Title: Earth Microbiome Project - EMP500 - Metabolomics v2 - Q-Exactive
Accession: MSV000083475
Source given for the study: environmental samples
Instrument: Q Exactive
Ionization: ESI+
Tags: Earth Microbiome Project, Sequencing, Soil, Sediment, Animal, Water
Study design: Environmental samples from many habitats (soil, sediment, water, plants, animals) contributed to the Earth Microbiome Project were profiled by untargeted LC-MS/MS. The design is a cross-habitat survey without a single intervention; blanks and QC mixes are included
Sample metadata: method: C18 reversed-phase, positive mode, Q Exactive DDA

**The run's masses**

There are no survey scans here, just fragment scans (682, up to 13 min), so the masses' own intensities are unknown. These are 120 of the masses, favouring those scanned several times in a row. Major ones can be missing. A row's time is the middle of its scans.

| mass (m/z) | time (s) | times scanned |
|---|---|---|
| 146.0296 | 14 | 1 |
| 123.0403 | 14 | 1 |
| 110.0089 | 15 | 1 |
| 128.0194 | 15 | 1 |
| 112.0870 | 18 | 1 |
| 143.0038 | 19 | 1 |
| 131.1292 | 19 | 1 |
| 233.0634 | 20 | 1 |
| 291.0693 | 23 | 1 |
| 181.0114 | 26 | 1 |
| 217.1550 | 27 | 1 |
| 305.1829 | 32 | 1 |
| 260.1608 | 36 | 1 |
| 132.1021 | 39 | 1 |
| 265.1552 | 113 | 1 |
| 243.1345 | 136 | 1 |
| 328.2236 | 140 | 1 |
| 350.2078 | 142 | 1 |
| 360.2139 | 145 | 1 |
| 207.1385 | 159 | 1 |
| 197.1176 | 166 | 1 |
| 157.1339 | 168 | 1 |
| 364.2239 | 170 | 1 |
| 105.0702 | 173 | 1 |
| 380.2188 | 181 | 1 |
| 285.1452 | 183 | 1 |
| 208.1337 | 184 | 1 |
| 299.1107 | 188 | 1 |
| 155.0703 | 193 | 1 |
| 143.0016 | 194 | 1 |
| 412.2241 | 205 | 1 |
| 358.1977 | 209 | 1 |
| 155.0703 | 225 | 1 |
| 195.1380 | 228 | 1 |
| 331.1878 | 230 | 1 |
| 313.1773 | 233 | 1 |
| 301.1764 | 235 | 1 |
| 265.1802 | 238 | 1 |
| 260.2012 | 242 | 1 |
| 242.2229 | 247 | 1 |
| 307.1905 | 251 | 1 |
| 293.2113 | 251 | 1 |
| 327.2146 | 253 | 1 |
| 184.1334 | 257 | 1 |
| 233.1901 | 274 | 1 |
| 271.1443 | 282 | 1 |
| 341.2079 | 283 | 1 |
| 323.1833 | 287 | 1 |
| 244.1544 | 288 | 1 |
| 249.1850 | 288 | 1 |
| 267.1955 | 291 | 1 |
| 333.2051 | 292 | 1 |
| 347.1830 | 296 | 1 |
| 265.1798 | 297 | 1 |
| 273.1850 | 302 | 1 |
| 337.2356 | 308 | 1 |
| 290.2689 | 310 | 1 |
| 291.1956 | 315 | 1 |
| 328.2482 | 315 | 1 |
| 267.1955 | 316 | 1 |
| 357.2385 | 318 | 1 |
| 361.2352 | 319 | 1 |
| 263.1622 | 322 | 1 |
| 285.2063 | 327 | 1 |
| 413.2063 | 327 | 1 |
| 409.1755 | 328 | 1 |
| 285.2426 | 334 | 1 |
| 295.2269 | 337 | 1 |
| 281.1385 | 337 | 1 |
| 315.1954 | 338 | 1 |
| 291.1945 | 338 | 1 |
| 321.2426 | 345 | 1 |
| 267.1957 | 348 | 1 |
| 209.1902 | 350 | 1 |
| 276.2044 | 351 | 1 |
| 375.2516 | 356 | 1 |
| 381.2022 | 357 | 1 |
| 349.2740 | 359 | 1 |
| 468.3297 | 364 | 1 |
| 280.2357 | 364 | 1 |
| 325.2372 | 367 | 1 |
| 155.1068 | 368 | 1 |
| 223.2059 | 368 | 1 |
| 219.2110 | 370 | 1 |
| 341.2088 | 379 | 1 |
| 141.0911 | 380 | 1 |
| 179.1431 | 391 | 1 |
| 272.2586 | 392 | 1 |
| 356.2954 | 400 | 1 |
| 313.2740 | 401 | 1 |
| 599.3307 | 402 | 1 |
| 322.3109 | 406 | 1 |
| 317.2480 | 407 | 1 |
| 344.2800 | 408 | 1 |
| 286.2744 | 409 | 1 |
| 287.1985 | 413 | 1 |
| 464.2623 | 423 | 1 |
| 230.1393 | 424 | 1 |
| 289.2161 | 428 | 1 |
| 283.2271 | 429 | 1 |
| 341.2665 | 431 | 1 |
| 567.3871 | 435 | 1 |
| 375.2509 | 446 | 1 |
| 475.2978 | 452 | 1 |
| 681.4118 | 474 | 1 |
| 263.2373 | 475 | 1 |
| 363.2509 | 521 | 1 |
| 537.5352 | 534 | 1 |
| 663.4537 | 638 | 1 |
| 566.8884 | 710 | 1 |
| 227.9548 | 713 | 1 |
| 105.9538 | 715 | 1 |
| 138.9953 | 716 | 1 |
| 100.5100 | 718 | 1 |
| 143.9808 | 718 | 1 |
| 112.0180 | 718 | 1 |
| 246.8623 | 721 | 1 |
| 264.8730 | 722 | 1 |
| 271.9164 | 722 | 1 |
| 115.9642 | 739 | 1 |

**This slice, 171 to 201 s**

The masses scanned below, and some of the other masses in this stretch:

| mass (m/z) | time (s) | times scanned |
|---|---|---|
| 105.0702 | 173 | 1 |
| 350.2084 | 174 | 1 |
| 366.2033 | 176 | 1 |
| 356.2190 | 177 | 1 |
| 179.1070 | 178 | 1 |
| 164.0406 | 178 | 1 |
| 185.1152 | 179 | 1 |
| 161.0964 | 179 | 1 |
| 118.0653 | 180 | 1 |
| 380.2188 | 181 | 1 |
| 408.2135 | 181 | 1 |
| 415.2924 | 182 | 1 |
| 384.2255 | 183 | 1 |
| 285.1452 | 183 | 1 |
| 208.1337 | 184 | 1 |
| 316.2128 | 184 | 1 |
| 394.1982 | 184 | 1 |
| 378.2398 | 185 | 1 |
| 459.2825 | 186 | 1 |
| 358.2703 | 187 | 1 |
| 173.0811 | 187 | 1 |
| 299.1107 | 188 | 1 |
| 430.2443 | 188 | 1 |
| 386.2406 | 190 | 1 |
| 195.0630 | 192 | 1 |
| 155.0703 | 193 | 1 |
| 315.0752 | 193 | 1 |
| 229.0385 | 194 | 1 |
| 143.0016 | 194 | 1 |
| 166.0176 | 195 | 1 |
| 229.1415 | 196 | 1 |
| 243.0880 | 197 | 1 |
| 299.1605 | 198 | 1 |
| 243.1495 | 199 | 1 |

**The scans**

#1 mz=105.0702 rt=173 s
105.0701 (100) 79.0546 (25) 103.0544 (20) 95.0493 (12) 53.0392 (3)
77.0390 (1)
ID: Ion formula C8H9+; adduct and structure open.

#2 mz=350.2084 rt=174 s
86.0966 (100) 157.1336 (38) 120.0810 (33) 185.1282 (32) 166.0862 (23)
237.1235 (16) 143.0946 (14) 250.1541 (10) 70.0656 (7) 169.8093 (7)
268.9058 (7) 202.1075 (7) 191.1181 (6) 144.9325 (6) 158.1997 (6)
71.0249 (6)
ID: Likely Ile-Ala-Phe, CCC(C)C(N)C(=O)NC(C)C(=O)NC(Cc1ccccc1)C(=O)O or a close isomer (C18H27N3O4, [M+H]+). (p = 0.71). Class: Polypeptides.
Peak assignments: 70.0656: C4H8N+ | 71.0249: C2H3N2O+ | 86.0966: C5H12N+ | 120.0810: C8H10N+ | 157.1336: C8H17N2O+ | 166.0862: C9H12NO2+ | 185.1282: C9H17N2O2+ | 191.1181: C11H15N2O+ | 202.1075: C9H16NO4+ | 237.1235: C12H17N2O3+

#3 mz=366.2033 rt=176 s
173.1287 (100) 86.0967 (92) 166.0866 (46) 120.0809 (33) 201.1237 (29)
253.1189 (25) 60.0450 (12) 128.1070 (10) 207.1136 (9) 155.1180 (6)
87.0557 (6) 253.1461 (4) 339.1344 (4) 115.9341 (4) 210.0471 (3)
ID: [M+H]+ of C18H27N3O5; a weak lead is Ser-Leu-Phe, CC(C)CC(NC(=O)C(N)CO)C(=O)NC(Cc1ccccc1)C(=O)O or something close to it. (p = 0.53). Class: Polypeptides.
Ranked candidates for C18H27N3O5 [M+H]+: 26% Ser-Leu-Phe, CC(C)CC(NC(=O)C(N)CO)C(=O)NC(Cc1ccccc1)C(=O)O | 7% Ser-Ile-Phe, CCC(C)C(NC(=O)C(N)CO)C(=O)NC(Cc1ccccc1)C(=O)O | 67% other
Peak assignments: 60.0450: C2H6NO+ | 86.0967: C5H12N+ | 87.0557: C3H7N2O+ | 120.0809: C8H10N+ | 128.1070: C7H14NO+ | 155.1180: C8H15N2O+ | 166.0866: C9H12NO2+ | 173.1287: C8H17N2O2+ | 201.1237: C9H17N2O3+ | 207.1136: C11H15N2O2+ | 253.1189: C12H17N2O4+

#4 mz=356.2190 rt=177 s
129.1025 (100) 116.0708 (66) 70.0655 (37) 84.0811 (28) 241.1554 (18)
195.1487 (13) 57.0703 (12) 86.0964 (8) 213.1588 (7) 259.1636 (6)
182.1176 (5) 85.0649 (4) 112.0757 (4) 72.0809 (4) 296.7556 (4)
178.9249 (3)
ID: C17H30N3O5+; most likely C17H29N3O5 as [M+H]+. No structure assigned. (p = 0.99). Class: Carboxylic acids and derivatives.
Peak assignments: 57.0703: C4H9+ | 70.0655: C4H8N+ | 84.0811: C5H10N+ | 85.0649: C5H9O+ | 86.0964: C5H12N+ | 116.0708: C5H10NO2+ | 129.1025: C6H13N2O+ | 182.1176: C10H16NO2+ | 195.1487: C11H19N2O+ | 241.1554: C12H21N2O3+

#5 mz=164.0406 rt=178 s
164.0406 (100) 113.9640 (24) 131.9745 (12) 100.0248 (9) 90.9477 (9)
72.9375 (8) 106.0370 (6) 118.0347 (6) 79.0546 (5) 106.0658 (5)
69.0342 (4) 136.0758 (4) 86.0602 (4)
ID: Precursor loses CH2O2 to 118.0347, CH2O2 + H2O to 100.0248.

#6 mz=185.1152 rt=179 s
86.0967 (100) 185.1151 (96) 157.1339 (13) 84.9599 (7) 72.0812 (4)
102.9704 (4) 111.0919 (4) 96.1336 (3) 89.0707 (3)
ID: Unassigned.

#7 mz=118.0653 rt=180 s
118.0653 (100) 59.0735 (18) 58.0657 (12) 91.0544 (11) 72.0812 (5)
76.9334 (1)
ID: Ion formula C8H8N+; adduct and structure open.

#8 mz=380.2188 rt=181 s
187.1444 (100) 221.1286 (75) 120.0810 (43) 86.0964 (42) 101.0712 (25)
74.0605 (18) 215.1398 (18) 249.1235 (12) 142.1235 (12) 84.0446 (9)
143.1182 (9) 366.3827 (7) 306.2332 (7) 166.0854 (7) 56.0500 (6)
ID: C19H30N3O5+; most likely C19H29N3O5 as [M+H]+. No structure assigned. (p = 0.99). Class: Polypeptides.
Ranked candidates for C19H29N3O5 [M+H]+: 16% Thr-Phe-Ile, CCC(C)C(NC(=O)C(Cc1ccccc1)NC(=O)C(N)C(C)O)C(=O)O | 5% Thr-Phe-Leu, CC(C)CC(NC(=O)C(Cc1ccccc1)NC(=O)C(N)C(C)O)C(=O)O | 79% other
Peak assignments: 56.0500: C3H6N+ | 74.0605: C3H8NO+ | 84.0446: C4H6NO+ | 86.0964: C5H12N+ | 101.0712: C4H9N2O+ | 120.0810: C8H10N+ | 142.1235: C8H16NO+ | 143.1182: C7H15N2O+ | 187.1444: C9H19N2O2+ | 215.1398: C10H19N2O3+ | 221.1286: C12H17N2O2+ | 249.1235: C13H17N2O3+

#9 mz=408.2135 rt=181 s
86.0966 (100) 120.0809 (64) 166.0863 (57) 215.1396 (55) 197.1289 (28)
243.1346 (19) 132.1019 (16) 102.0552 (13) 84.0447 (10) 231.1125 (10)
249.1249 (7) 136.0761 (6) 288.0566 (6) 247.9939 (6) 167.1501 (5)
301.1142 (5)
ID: [M+H]+ of C20H29N3O6; a weak lead is Glu-Ile-Phe, CCC(C)C(NC(=O)C(N)CCC(=O)O)C(=O)NC(Cc1ccccc1)C(=O)O or something close to it. (p = 0.53). Class: Polypeptides.
Peak assignments: 84.0447: C4H6NO+ | 86.0966: C5H12N+ | 102.0552: C4H8NO2+ | 120.0809: C8H10N+ | 132.1019: C6H14NO2+ | 136.0761: C8H10NO+ | 166.0863: C9H12NO2+ | 197.1289: C10H17N2O2+ | 215.1396: C10H19N2O3+ | 231.1125: C13H15N2O2+ | 243.1346: C11H19N2O4+

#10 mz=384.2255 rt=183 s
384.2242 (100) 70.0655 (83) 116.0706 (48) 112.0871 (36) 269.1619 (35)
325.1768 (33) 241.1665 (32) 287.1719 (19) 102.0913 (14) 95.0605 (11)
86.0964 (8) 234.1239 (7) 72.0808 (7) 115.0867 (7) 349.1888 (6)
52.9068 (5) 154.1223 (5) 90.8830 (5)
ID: Low-mass fragments fit 116.0706 C5H10NO2+, 115.0867 C5H11N2O+, 112.0871 C5H10N3+, 102.0913 C5H12NO+, 95.0605 C5H7N2+, 86.0964 C5H12N+, 72.0808 C4H10N+, 70.0655 C4H8N+.

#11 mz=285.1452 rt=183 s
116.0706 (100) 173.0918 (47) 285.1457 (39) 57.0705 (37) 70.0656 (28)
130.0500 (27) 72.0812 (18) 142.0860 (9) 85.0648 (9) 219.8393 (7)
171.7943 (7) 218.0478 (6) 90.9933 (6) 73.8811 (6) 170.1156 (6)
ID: Ranked ion formulas (unconfirmed): C13H21N2O5+, score 0.58. The first would be C13H20N2O5 as [M+H]+. Assuming C13H21N2O5+: peaks explained: 173.0918 C7H13N2O3+, 142.0860 C7H12NO2+, 130.0500 C5H8NO3+, 116.0706 C5H10NO2+, 85.0648 C5H9O+, 72.0812 C4H10N+, 70.0656 C4H8N+, 57.0705 C4H9+.

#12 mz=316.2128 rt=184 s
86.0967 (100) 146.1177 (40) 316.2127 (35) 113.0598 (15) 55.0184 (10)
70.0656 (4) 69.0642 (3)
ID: C16H30NO5+; most likely C16H29NO5 as [M+H]+. No structure assigned. A better scan would help confirm this. (p = 0.74).
Ranked candidates for C16H29NO5 [M+H]+: 8% CC(C)CC(NC(=O)CCCCCCCCC(=O)O)C(=O)O (in silico) | 4% CCC(C)C(NC(=O)CCCCCCCCC(=O)O)C(=O)O (in silico) | 88% other
Peak assignments: 55.0184: C3H3O+ | 86.0967: C5H12N+ | 113.0598: C6H9O2+ | 146.1177: C7H16NO2+ | 316.2127: C16H30NO5+ precursor

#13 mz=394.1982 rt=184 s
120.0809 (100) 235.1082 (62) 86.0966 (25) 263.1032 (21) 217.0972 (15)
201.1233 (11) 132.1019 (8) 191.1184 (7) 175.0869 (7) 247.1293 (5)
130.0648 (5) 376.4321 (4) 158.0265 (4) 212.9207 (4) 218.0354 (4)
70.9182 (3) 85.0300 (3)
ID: C19H28N3O6+; most likely C19H27N3O6 as [M+H]+. No structure assigned. (p = 0.97). Class: Polypeptides.
Peak assignments: 86.0966: C5H12N+ | 120.0809: C8H10N+ | 130.0648: C9H8N+ | 132.1019: C6H14NO2+ | 175.0869: C10H11N2O+ | 191.1184: C11H15N2O+ | 201.1233: C9H17N2O3+ | 217.0972: C12H13N2O2+ | 235.1082: C12H15N2O3+ | 247.1293: C10H19N2O5+ | 263.1032: C13H15N2O4+

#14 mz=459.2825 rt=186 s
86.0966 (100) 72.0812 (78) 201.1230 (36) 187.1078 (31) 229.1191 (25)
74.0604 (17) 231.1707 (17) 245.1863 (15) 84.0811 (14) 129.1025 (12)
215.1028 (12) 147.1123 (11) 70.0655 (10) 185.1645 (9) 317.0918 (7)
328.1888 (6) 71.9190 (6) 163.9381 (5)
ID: [M+H]+ of C21H38N4O7; a weak lead is CCC(C)C(N)C(=O)NC(CC(C)C)C(=O)NC(CC(=O)O)C(=O)NC(C(=O)O)C(C)C or something close to it. (p = 0.52). Class: Polypeptides.
Peak assignments: 70.0655: C4H8N+ | 72.0812: C4H10N+ | 74.0604: C3H8NO+ | 84.0811: C5H10N+ | 86.0966: C5H12N+ | 129.1025: C6H13N2O+ | 147.1123: C6H15N2O2+ | 185.1645: C10H21N2O+ | 187.1078: C8H15N2O3+ | 201.1230: C9H17N2O3+ | 215.1028: C9H15N2O4+ | 229.1191: C10H17N2O4+ | 231.1707: C11H23N2O3+ | 245.1863: C12H25N2O3+

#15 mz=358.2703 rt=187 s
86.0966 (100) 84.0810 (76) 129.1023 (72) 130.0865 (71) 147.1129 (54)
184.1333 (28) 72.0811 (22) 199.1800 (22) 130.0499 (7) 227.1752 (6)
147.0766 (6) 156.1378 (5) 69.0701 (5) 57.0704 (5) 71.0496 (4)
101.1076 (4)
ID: C18H36N3O4+; most likely C18H35N3O4 as [M+H]+. No structure assigned. (p = 0.75).
Ranked candidates for C18H35N3O4 [M+H]+: 15% Ile-Ile-Ile, CCC(C)C(N)C(=O)NC(C(=O)NC(C(=O)O)C(C)CC)C(C)CC | 13% Ile-Ile-Leu, CCC(C)C(N)C(=O)NC(C(=O)NC(CC(C)C)C(=O)O)C(C)CC | 8% Leu-Ile-Ile, CCC(C)C(NC(=O)C(NC(=O)C(N)CC(C)C)C(C)CC)C(=O)O | 3% Leu-Leu-Ile, CCC(C)C(NC(=O)C(CC(C)C)NC(=O)C(N)CC(C)C)C(=O)O | 61% other
Peak assignments: 57.0704: C4H9+ | 69.0701: C5H9+ | 72.0811: C4H10N+ | 84.0810: C5H10N+ | 86.0966: C5H12N+ | 129.1023: C6H13N2O+ | 130.0499: C5H8NO3+ | 130.0865: C6H12NO2+ | 147.0766: C5H11N2O3+ | 147.1129: C6H15N2O2+ | 156.1378: C9H18NO+ | 184.1333: C10H18NO2+ | 199.1800: C11H23N2O+ | 227.1752: C12H23N2O2+

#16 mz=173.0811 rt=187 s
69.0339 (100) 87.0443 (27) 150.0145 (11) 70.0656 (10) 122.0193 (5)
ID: Ion formula C8H13O4+; adduct and structure open. (p = 0.98).
Peak assignments: 69.0339: C4H5O+ | 87.0443: C4H7O2+ (C4H6O2 lost)

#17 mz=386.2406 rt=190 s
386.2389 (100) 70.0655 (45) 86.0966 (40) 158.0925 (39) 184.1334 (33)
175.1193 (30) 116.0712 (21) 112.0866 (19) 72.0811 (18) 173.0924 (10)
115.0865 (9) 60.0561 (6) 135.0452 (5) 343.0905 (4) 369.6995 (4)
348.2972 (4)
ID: C17H32N5O5+; most likely C17H31N5O5 as [M+H]+. No structure assigned. (p = 0.98).
Ranked candidates for C17H31N5O5 [M+H]+: 7% CC(C)CC(NC(=O)C(=O)C(C)C)C(=O)NC(CCCN=C(N)N)C(=O)O (in silico) | 6% CCC(C)C(NC(=O)C(=O)C(C)C)C(=O)NC(CCCN=C(N)N)C(=O)O (in silico) | 87% other
Peak assignments: 70.0655: C4H8N+ | 72.0811: C4H10N+ | 86.0966: C5H12N+ | 112.0866: C5H10N3+ | 115.0865: C5H11N2O+ | 116.0712: C5H10NO2+ | 135.0452: C8H7O2+ | 158.0925: C6H12N3O2+ | 173.0924: C7H13N2O3+ | 175.1193: C6H15N4O2+ | 184.1334: C10H18NO2+ | 386.2389: C17H32N5O5+ precursor

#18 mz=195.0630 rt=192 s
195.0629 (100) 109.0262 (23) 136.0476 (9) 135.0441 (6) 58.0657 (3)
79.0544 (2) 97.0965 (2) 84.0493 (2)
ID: Ion formula C8H12NaO4+; adduct and structure open. (p = 0.93).
Peak assignments: 79.0544: C6H7+ | 109.0262: C4H6NaO2+ (C4H6O2 lost) | 135.0441: C8H7O2+ | 195.0629: C8H12NaO4+ precursor

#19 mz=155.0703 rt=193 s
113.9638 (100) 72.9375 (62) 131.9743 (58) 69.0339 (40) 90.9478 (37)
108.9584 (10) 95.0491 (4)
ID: Ion formula C8H11O3+; adduct and structure open. Another ion of the same compound would help confirm this. Some main peaks are unassigned, so the spectrum may be mixed.

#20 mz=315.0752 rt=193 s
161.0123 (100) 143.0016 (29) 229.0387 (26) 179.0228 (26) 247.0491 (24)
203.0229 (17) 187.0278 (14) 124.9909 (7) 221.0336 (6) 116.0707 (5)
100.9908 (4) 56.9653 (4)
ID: No confident match or formula.

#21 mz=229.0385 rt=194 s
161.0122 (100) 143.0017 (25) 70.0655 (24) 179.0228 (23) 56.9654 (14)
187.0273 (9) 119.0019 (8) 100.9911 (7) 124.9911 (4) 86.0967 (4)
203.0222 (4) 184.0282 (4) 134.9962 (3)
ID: Reads as calcium adduct ion (CaC8H13O5+). (p = 0.74)

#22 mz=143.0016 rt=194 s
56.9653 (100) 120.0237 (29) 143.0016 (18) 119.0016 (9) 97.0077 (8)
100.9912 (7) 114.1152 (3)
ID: Reads as inorganic or metal-containing ion. (p = 0.80)

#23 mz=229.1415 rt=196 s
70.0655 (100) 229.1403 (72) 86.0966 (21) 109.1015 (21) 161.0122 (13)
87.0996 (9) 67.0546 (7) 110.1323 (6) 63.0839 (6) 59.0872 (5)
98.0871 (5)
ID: Low-mass fragments fit 86.0966 C5H12N+, 70.0655 C4H8N+.

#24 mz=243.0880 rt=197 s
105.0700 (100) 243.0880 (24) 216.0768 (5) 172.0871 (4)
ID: [M+H]+ of C12H10N4O2; best candidate, uncertain: lumichrome, Cc1cc2nc3[nH]c(=O)[nH]c(=O)c3nc2cc1C. (p = 0.56). Class: Pteridines and derivatives.
Ranked candidates for C12H10N4O2 [M+H]+: 56% lumichrome, Cc1cc2nc3[nH]c(=O)[nH]c(=O)c3nc2cc1C | 9% 8,9-dimethyl-1H-pyrimido[5,4-c]cinnoline-2,4-dione, Cc1cc2nnc3c(=O)[nH]c(=O)[nH]c3c2cc1C | 5% 6,9-dimethyl-1H-benzo[g]pteridine-2,4-dione, Cc1ccc(C)c2nc3c(=O)[nH]c(=O)[nH]c3nc12 | 30% other
Peak assignments: 105.0700: C8H9+ | 172.0871: C10H10N3+ (C2HNO2 lost) | 216.0768: C11H10N3O2+ (HCN lost) | 243.0880: C12H11N4O2+ precursor

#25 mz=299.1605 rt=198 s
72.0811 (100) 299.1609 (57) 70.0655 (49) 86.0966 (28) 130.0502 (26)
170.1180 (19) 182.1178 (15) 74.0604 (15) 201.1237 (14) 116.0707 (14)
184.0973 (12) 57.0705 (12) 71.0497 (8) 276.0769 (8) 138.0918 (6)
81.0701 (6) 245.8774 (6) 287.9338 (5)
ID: C14H23N2O5+; most likely C14H22N2O5 as [M+H]+. No structure assigned. (p = 0.79).
Peak assignments: 57.0705: C4H9+ | 70.0655: C4H8N+ | 71.0497: C4H7O+ | 72.0811: C4H10N+ | 74.0604: C3H8NO+ | 81.0701: C6H9+ | 86.0966: C5H12N+ | 116.0707: C5H10NO2+ | 130.0502: C5H8NO3+ | 138.0918: C8H12NO+ | 170.1180: C9H16NO2+ | 182.1178: C10H16NO2+ | 184.0973: C9H14NO3+ | 201.1237: C9H17N2O3+ (C5H6O2 lost) | 299.1609: C14H23N2O5+ precursor

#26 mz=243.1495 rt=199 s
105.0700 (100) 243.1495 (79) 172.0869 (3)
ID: Ion formula C15H19N2O+; adduct and structure open. (p = 1.00). Class: Benzene and substituted derivatives.
Peak assignments: 105.0700: C8H9+ | 243.1495: C15H19N2O+ precursor

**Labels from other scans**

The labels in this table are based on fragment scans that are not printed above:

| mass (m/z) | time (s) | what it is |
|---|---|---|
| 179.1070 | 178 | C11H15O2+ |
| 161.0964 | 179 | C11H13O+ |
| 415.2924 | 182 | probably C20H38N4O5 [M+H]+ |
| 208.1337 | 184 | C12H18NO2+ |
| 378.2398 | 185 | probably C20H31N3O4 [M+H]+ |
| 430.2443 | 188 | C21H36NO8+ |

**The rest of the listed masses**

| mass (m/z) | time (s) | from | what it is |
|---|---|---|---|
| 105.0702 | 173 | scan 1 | probably C8H9+ |
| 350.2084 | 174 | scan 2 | likely Ile-Ala-Phe or an isomer, C18H27N3O4 [M+H]+ |
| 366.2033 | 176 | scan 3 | tentatively Ser-Leu-Phe or an isomer, C18H27N3O5 [M+H]+ |
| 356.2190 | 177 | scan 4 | probably C17H29N3O5 [M+H]+ |
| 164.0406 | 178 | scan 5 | unlabelled |
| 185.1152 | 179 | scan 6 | unlabelled |
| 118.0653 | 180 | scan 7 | probably C8H8N+ |
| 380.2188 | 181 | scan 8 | probably C19H29N3O5 [M+H]+ |
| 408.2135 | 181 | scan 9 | tentatively Glu-Ile-Phe or an isomer, C20H29N3O6 [M+H]+ |
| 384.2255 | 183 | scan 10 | unlabelled |
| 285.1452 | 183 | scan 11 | unlabelled |
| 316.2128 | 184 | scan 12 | probably C16H29NO5 [M+H]+ |
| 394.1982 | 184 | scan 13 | probably C19H27N3O6 [M+H]+ |
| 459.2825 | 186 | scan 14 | tentatively CCC(C)C(N)C(=O)NC(CC(C)C)C(=O)NC(CC(=O)O)C(=O)NC(C(=O)O)C(C)C or an isomer, C21H38N4O7 [M+H]+ |
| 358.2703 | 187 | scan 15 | probably C18H35N3O4 [M+H]+ |
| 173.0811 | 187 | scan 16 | C8H13O4+ |
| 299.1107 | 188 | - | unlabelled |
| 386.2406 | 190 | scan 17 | probably C17H31N5O5 [M+H]+ |
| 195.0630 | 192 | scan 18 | C8H12NaO4+ |
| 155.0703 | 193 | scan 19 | probably C8H11O3+ (the spectrum may be mixed) |
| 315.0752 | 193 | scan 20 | unlabelled |
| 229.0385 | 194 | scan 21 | probably a calcium adduct ion |
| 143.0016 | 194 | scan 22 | probably an inorganic or metal-containing ion |
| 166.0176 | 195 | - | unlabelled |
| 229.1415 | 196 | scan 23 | unlabelled |
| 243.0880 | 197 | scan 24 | tentatively lumichrome, C12H10N4O2 [M+H]+ |
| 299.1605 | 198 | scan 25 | probably C14H22N2O5 [M+H]+ |
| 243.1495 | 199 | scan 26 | C15H19N2O+ |